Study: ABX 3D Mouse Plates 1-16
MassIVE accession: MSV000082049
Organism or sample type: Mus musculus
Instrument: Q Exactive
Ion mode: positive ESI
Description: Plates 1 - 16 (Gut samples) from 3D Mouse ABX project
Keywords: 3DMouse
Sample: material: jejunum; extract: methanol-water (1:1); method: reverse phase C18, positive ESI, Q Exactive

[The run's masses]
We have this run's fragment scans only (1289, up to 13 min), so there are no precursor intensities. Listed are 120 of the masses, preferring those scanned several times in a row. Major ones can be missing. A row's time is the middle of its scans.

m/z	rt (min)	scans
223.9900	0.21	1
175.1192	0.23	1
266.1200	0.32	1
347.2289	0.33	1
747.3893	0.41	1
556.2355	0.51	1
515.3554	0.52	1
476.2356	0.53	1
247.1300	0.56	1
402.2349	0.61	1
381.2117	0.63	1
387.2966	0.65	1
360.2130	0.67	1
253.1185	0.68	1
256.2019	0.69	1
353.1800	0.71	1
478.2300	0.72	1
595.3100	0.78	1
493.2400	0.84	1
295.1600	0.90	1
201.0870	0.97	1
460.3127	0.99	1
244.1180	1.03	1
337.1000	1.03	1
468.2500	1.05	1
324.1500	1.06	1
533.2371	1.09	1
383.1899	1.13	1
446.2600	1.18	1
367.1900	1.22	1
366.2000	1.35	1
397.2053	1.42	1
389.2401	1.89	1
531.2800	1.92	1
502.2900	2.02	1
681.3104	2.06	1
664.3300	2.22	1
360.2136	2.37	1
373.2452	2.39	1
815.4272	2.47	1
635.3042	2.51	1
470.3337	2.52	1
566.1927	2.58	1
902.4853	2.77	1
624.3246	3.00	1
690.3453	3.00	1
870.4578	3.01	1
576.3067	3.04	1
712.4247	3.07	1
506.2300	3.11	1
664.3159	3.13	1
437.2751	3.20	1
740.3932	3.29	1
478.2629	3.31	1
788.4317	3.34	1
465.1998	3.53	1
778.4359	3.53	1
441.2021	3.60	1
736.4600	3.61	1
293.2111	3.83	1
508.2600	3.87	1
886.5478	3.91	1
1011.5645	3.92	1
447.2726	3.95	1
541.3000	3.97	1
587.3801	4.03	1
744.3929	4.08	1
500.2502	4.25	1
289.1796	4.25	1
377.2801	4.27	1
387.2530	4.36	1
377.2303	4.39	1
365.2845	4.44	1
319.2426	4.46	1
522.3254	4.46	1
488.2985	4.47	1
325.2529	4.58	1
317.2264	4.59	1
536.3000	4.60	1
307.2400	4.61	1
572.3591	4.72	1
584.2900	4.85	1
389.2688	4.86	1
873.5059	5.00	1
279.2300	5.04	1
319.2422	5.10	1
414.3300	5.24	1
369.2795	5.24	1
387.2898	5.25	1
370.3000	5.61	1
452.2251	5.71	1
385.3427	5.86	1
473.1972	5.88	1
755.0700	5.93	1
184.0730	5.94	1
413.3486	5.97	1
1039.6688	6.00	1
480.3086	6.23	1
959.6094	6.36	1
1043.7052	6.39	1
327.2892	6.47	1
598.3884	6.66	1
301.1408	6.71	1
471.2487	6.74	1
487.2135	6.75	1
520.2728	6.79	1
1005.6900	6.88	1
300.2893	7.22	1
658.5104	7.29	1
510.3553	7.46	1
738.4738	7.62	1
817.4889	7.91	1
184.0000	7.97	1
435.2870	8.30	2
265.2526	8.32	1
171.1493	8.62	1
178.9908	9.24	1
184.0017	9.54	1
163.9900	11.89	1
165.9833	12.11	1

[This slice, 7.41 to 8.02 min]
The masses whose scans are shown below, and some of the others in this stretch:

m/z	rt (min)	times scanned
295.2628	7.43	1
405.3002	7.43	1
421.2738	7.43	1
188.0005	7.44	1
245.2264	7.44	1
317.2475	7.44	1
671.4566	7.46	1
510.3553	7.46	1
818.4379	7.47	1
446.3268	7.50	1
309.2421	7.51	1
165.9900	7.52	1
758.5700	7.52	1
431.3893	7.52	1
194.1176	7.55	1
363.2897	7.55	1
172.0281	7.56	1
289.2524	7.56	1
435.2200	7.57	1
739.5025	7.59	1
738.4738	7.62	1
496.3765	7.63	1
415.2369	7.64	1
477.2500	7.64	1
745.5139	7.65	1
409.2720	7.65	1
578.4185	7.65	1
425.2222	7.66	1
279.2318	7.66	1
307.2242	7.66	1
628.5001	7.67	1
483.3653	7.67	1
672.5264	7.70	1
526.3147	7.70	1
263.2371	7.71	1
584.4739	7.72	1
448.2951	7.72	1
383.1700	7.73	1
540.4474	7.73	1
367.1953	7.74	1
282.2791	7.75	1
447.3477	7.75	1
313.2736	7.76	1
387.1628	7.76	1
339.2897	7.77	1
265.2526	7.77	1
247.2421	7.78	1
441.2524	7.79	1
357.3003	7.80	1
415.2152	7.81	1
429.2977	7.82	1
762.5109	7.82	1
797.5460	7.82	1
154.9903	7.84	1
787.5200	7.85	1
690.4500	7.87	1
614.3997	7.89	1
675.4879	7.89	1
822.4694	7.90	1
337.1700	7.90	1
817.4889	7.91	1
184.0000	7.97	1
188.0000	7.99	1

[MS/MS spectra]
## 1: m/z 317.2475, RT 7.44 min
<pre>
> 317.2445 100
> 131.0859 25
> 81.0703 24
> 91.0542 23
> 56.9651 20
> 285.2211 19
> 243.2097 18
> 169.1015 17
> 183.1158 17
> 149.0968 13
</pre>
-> Likely formula C21H32O2 ([M+H]+, ion C21H33O2+). (p = 0.81).
Possible structures for C21H32O2 [M+H]+ (probability): Norboletone, CCC1(O)CCC2C3CCC4=CC(=O)CCC4C3CCC21CC: 0.32; CCC1CC2=CC(=O)CCC2C2C(C)CC3(C)C(O)CCC3C12: 0.08; CCC1CC2=CC(=O)CCC2C2CCC3(C)C(CO)CCC3C12: 0.08; CCCC1CC2=CC(=O)CCC2C2CCC3(C)C(O)CCC3C12: 0.08; not listed: 0.44
Assigned peaks: 81.0703 = C6H9+; 91.0542 = C7H7+; 131.0859 = C10H11+; 149.0968 = C10H13O+; 169.1015 = C13H13+; 285.2211 = C20H29O+; 317.2445 = C21H33O2+ (precursor)

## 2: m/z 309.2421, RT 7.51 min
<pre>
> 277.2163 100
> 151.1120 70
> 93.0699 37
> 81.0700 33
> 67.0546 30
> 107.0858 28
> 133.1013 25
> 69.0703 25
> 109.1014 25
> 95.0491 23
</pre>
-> Probably FA 18:3;O methyl ester, C19H32O3, as [M+H]+. (p = 0.75).
Assigned peaks: 67.0546 = C5H7+; 69.0703 = C5H9+; 81.0700 = C6H9+; 93.0699 = C7H9+; 95.0491 = C6H7O+; 107.0858 = C8H11+; 109.1014 = C8H13+; 133.1013 = C10H13+; 151.1120 = C10H15O+; 277.2163 = C18H29O2+

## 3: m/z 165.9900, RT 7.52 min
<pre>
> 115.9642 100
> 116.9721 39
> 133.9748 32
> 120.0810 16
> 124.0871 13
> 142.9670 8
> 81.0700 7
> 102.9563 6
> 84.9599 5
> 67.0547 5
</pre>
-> Likely inorganic or metal-containing ion. (p = 0.80)

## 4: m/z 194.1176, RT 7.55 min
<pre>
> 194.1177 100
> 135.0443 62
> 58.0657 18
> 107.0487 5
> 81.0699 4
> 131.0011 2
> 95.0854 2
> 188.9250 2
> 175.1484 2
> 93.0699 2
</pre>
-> Tentatively (4-carboxyphenyl)methyl-trimethylazanium, C[N+](C)(C)Cc1ccc(C(=O)O)cc1 (C11H16NO2, [M]+). (p = 0.56).
Possible structures for C11H16NO2 [M]+ (probability): (4-carboxyphenyl)methyl-trimethylazanium, C[N+](C)(C)Cc1ccc(C(=O)O)cc1: 0.56; (3-carboxyphenyl)methyl-trimethylazanium, C[N+](C)(C)Cc1cccc(C(=O)O)c1: 0.06; not listed: 0.38
Assigned peaks: 58.0657 = C3H8N+; 81.0699 = C6H9+; 107.0487 = C7H7O+; 135.0443 = C8H7O2+; 194.1177 = C11H16NO2+ (precursor)

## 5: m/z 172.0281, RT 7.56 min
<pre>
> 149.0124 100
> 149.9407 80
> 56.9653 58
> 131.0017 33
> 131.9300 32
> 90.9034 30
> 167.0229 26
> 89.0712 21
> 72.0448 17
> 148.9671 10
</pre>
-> Likely inorganic or metal-containing ion. (p = 0.80)

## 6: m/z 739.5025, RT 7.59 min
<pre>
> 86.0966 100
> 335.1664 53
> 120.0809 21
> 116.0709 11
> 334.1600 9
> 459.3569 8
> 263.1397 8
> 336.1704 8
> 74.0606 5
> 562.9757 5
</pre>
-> Likely formula C42H66N4O7 ([M+H]+, ion C42H67N4O7+). (p = 0.87).
Possible structures for C42H66N4O7 [M+H]+ (probability): CCCCCC=CCC=CCCCCCCCC(=O)NC(C(=O)NC(C(=O)NC(Cc1ccccc1)C(=O)N1CCCC1C(=O)O)C(C)CC)C(C)O (in silico): 0.18; not listed: 0.82
Assigned peaks: 74.0606 = C3H8NO+; 86.0966 = C5H12N+; 116.0709 = C5H10NO2+; 120.0809 = C8H10N+; 263.1397 = C14H19N2O3+; 334.1600 = C25H20N+; 335.1664 = C25H21N+•

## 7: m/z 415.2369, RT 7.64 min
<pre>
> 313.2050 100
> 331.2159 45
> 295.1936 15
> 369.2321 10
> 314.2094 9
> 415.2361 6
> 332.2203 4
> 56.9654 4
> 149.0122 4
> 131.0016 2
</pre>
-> Ranked ion formulas (unconfirmed): C19H35N4O4S+ 0.11.

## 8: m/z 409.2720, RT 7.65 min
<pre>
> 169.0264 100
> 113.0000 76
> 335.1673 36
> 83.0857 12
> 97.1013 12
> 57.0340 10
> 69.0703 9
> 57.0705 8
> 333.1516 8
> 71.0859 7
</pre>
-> Likely formula C20H41O6P ([M+H]+, ion C20H42O6P+). A better scan would help confirm this. (p = 0.83).
Possible structures for C20H41O6P [M+H]+ (probability): CCCCCCCCCCCCCCCC1OCC(COP(=O)(O)OC)O1 (in silico): 0.15; not listed: 0.85
Assigned peaks: 57.0340 = C3H5O+; 57.0705 = C4H9+; 69.0703 = C5H9+; 71.0859 = C5H11+; 83.0857 = C6H11+; 97.1013 = C7H13+; 113.0000 = CH6O4P+; 169.0264 = C4H10O5P+

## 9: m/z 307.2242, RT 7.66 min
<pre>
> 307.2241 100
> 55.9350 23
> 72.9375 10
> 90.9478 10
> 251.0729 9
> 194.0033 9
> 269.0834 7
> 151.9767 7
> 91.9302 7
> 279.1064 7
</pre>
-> The ion is C17H32NaO3+. Another ion of the same compound would help confirm this.

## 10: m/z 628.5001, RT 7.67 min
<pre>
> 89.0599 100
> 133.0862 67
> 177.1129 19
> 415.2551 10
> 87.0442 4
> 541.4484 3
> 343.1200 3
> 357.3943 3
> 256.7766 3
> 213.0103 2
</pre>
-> [M+NH4]+ of C32H66O10; a weak lead is CCCCCCCCCCCCCCOCCOCCOCCOCCOCCOCCOCCOCCOCCO or something close to it. (p = 0.66).
Assigned peaks: 87.0442 = C4H7O2+; 89.0599 = C4H9O2+; 133.0862 = C6H13O3+; 177.1129 = C8H17O4+; 415.2551 = C18H39O10+

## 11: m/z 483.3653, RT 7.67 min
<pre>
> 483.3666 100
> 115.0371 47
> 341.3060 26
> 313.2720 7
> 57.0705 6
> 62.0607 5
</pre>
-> Likely formula C26H52O6 ([M+Na]+, ion C26H52NaO6+). A better scan would help confirm this. (p = 0.81).
Assigned peaks: 57.0705 = C4H9+; 115.0371 = C3H8NaO3+; 341.3060 = C21H41O3+; 483.3666 = C26H52NaO6+ (precursor)

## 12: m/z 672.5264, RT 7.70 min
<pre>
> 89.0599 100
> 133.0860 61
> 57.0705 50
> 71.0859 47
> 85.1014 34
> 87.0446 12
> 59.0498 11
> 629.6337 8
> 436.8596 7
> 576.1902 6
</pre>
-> [M+NH4]+ of C34H70O11; a weak lead is CCCCCCCCCCCCCCOCCOCCOCCOCCOCCOCCOCCOCCOCCOCCO or something close to it. (p = 0.58). Likely class: Organooxygen compounds.
Assigned peaks: 57.0705 = C4H9+; 59.0498 = C3H7O+; 71.0859 = C5H11+; 85.1014 = C6H13+; 87.0446 = C4H7O2+; 89.0599 = C4H9O2+; 133.0860 = C6H13O3+

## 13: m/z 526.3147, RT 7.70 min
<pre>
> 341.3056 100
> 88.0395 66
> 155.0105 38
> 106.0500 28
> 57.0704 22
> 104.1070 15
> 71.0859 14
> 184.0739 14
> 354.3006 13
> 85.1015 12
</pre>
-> A weak lead: LPS 18:0, C24H48NO9P, [M+H]+. (p = 0.68).
Assigned peaks: 57.0704 = C4H9+; 71.0859 = C5H11+; 85.1015 = C6H13+; 88.0395 = C3H6NO2+; 104.1070 = C5H14NO+; 106.0500 = C3H8NO3+; 155.0105 = C3H8O5P+; 184.0739 = C5H15NO4P+; 341.3056 = C21H41O3+; 354.3006 = C21H40NO3+

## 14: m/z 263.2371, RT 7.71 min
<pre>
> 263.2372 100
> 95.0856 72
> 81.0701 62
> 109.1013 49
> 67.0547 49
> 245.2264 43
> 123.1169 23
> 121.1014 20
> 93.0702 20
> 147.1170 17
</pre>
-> The ion is C18H31O+. (p = 1.00).
Assigned peaks: 67.0547 = C5H7+; 81.0701 = C6H9+; 93.0702 = C7H9+; 95.0856 = C7H11+; 109.1013 = C8H13+; 121.1014 = C9H13+; 123.1169 = C9H15+; 147.1170 = C11H15+; 245.2264 = C18H29+; 263.2372 = C18H31O+ (precursor)

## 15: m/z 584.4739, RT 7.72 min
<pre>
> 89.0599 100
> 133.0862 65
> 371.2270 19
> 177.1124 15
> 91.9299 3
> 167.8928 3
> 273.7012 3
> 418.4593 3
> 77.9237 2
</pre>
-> [M+NH4]+ of C30H62O9; a weak lead is CCCCCCCCCCCCCCOCCOCCOCCOCCOCCOCCOCCOCCO or something close to it. (p = 0.60). Likely class: Organooxygen compounds.
Assigned peaks: 89.0599 = C4H9O2+; 133.0862 = C6H13O3+; 177.1124 = C8H17O4+; 371.2270 = C16H35O9+

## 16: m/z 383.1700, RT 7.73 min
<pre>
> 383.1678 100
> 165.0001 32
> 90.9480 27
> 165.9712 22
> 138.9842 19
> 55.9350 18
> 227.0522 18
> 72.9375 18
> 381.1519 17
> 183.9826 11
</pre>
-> Probably not a sample metabolite as such: iron adduct ion, FeC13H33N3O6+. A better scan would help confirm this. (p = 0.79)

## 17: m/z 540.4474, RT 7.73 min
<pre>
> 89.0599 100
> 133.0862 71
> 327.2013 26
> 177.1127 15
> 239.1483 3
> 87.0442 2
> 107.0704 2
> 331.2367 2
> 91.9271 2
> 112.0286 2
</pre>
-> [M+NH4]+ of C28H58O8; a weak lead is CCCCCCCCCCCCCCOCCOCCOCCOCCOCCOCCOCCO or something close to it. (p = 0.61). Likely class: Organooxygen compounds.
Assigned peaks: 327.2013 = C14H31O8+

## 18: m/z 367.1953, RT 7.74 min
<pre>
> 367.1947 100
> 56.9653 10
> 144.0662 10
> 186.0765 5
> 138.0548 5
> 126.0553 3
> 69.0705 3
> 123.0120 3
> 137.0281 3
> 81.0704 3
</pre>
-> Fragments with one fitting formula: 144.0662 C6H10NO3+, 126.0553 C6H8NO2+, 81.0704 C6H9+, 69.0705 C5H9+.

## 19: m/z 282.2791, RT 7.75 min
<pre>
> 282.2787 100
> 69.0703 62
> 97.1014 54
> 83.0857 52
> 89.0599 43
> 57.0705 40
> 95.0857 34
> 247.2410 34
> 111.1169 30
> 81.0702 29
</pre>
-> The ion is C18H36NO+. (p = 1.00).
Assigned peaks: 57.0705 = C4H9+; 69.0703 = C5H9+; 81.0702 = C6H9+; 83.0857 = C6H11+; 95.0857 = C7H11+; 97.1014 = C7H13+; 111.1169 = C8H15+; 282.2787 = C18H36NO+ (precursor)

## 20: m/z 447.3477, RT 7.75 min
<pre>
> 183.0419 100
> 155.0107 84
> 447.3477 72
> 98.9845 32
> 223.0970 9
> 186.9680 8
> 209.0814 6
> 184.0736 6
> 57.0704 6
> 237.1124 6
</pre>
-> Best ion formula, uncertain: C28H47O4+. A better scan would help confirm this. Some main peaks are unassigned, so the spectrum may be mixed.

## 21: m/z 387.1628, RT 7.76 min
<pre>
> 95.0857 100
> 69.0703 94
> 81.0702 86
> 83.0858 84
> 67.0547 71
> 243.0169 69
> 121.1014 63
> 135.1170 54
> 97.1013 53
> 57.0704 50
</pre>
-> Probably not a sample metabolite as such: calcium adduct ion, CaC16H31N2O4S+. A better scan would help confirm this. (p = 0.78)

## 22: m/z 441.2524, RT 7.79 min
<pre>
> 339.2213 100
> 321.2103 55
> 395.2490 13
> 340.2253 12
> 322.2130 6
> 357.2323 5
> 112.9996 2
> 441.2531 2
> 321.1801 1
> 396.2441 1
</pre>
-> Ranked ion formulas (unconfirmed): C20H43O6P2+ 0.40; C21H37N4O4S+ 0.17.

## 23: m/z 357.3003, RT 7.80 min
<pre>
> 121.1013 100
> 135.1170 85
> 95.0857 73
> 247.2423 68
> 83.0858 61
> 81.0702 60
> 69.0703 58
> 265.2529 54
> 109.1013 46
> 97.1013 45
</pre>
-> A weak lead: MG 18:1, C21H40O4, [M+H]+. (p = 0.51).
Assigned peaks: 69.0703 = C5H9+; 81.0702 = C6H9+; 83.0858 = C6H11+; 95.0857 = C7H11+; 97.1013 = C7H13+; 109.1013 = C8H13+; 121.1013 = C9H13+; 135.1170 = C10H15+; 247.2423 = C18H31+; 265.2529 = C18H33O+

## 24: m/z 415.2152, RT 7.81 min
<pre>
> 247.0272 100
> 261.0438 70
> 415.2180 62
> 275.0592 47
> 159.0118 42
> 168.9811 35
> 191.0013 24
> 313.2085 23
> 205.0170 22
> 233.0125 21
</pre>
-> Probably not a sample metabolite as such: calcium adduct ion, CaC15H39N2O6S+. (p = 0.52)

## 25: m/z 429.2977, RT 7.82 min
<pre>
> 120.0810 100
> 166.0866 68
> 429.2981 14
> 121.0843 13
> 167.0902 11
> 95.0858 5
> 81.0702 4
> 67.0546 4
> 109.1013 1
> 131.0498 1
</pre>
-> Fragments with one fitting formula: 120.0810 C8H10N+.

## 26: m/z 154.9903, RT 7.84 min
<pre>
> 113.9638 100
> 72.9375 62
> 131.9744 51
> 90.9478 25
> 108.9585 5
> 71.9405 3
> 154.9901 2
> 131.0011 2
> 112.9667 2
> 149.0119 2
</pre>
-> Likely inorganic or metal-containing ion. (p = 0.80)

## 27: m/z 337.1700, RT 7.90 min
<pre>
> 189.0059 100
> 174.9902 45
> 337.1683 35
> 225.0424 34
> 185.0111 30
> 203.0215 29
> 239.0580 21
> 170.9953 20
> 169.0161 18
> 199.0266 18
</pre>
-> Probably not a sample metabolite as such: nickel adduct ion, NiC15H35O2S+. (p = 0.66)

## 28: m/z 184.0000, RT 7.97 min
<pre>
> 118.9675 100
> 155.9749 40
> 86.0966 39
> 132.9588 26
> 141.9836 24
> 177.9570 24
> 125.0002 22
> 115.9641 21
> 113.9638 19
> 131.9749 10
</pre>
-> Likely inorganic or metal-containing ion. (p = 0.80)

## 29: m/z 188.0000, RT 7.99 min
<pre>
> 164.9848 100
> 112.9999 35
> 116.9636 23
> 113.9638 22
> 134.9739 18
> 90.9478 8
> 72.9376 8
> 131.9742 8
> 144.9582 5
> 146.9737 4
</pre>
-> Likely inorganic or metal-containing ion. (p = 0.80)

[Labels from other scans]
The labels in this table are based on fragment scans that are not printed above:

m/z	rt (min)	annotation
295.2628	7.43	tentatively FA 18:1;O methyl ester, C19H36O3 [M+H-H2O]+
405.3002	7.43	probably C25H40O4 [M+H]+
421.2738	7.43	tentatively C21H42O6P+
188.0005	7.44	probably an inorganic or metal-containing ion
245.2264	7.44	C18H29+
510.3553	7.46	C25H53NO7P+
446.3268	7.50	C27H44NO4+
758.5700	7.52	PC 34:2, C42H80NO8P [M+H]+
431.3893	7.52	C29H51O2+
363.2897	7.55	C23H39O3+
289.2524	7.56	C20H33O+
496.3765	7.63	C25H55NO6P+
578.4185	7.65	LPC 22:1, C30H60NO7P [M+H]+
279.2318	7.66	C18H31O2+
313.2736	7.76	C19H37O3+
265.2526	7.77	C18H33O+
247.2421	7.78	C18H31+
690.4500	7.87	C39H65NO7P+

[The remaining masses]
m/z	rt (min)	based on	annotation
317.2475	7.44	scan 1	probably C21H32O2 [M+H]+
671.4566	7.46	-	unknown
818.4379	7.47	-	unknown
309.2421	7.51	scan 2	likely FA 18:3;O methyl ester, C19H32O3 [M+H]+
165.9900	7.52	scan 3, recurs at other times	probably an inorganic or metal-containing ion (perhaps background, or a peak's tail)
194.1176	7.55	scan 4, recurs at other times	tentatively (4-carboxyphenyl)methyl-trimethylazanium, C11H16NO2 [M]+, usually a lab contaminant (perhaps background, or a peak's tail)
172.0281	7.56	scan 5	probably an inorganic or metal-containing ion
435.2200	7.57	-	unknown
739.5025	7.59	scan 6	probably C42H66N4O7 [M+H]+
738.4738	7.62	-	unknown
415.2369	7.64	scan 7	unknown
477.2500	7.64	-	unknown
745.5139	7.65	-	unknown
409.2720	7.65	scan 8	probably C20H41O6P [M+H]+
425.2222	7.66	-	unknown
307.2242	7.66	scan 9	probably C17H32NaO3+
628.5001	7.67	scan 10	tentatively CCCCCCCCCCCCCCOCCOCCOCCOCCOCCOCCOCCOCCOCCO or an isomer, C32H66O10 [M+NH4]+, usually a lab contaminant
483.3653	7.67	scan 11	probably C26H52O6 [M+Na]+
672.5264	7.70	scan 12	tentatively CCCCCCCCCCCCCCOCCOCCOCCOCCOCCOCCOCCOCCOCCOCCO or an isomer, C34H70O11 [M+NH4]+, usually a lab contaminant
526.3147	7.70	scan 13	tentatively LPS 18:0, C24H48NO9P [M+H]+
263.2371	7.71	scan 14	C18H31O+
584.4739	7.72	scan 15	tentatively CCCCCCCCCCCCCCOCCOCCOCCOCCOCCOCCOCCOCCO or an isomer, C30H62O9 [M+NH4]+, usually a lab contaminant
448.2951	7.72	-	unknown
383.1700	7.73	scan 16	probably an iron adduct ion
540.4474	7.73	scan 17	tentatively CCCCCCCCCCCCCCOCCOCCOCCOCCOCCOCCOCCO or an isomer, C28H58O8 [M+NH4]+, usually a lab contaminant
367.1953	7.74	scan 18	unknown
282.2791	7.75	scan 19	C18H36NO+
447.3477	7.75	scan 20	tentatively C28H47O4+ (the spectrum may be mixed)
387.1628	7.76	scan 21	probably a calcium adduct ion
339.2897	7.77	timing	probably [M+H-H2O]+ of the molecule that gives 357.3003 (tentatively MG 18:1)
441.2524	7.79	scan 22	unknown
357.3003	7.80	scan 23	tentatively MG 18:1, C21H40O4 [M+H]+
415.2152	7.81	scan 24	probably a calcium adduct ion
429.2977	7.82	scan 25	unknown
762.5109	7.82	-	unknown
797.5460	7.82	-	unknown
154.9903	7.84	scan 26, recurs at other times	probably an inorganic or metal-containing ion (perhaps background, or a peak's tail)
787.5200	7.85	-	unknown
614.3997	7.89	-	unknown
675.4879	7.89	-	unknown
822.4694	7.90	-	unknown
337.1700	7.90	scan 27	probably a nickel adduct ion
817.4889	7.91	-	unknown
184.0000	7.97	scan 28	probably an inorganic or metal-containing ion
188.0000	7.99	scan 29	probably an inorganic or metal-containing ion

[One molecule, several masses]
- At 7.80 min, 2 masses probably come from one molecule, tentatively MG 18:1 (C21H40O4): 357.3003 [M+H]+ and 339.2897 [M+H-H2O]+.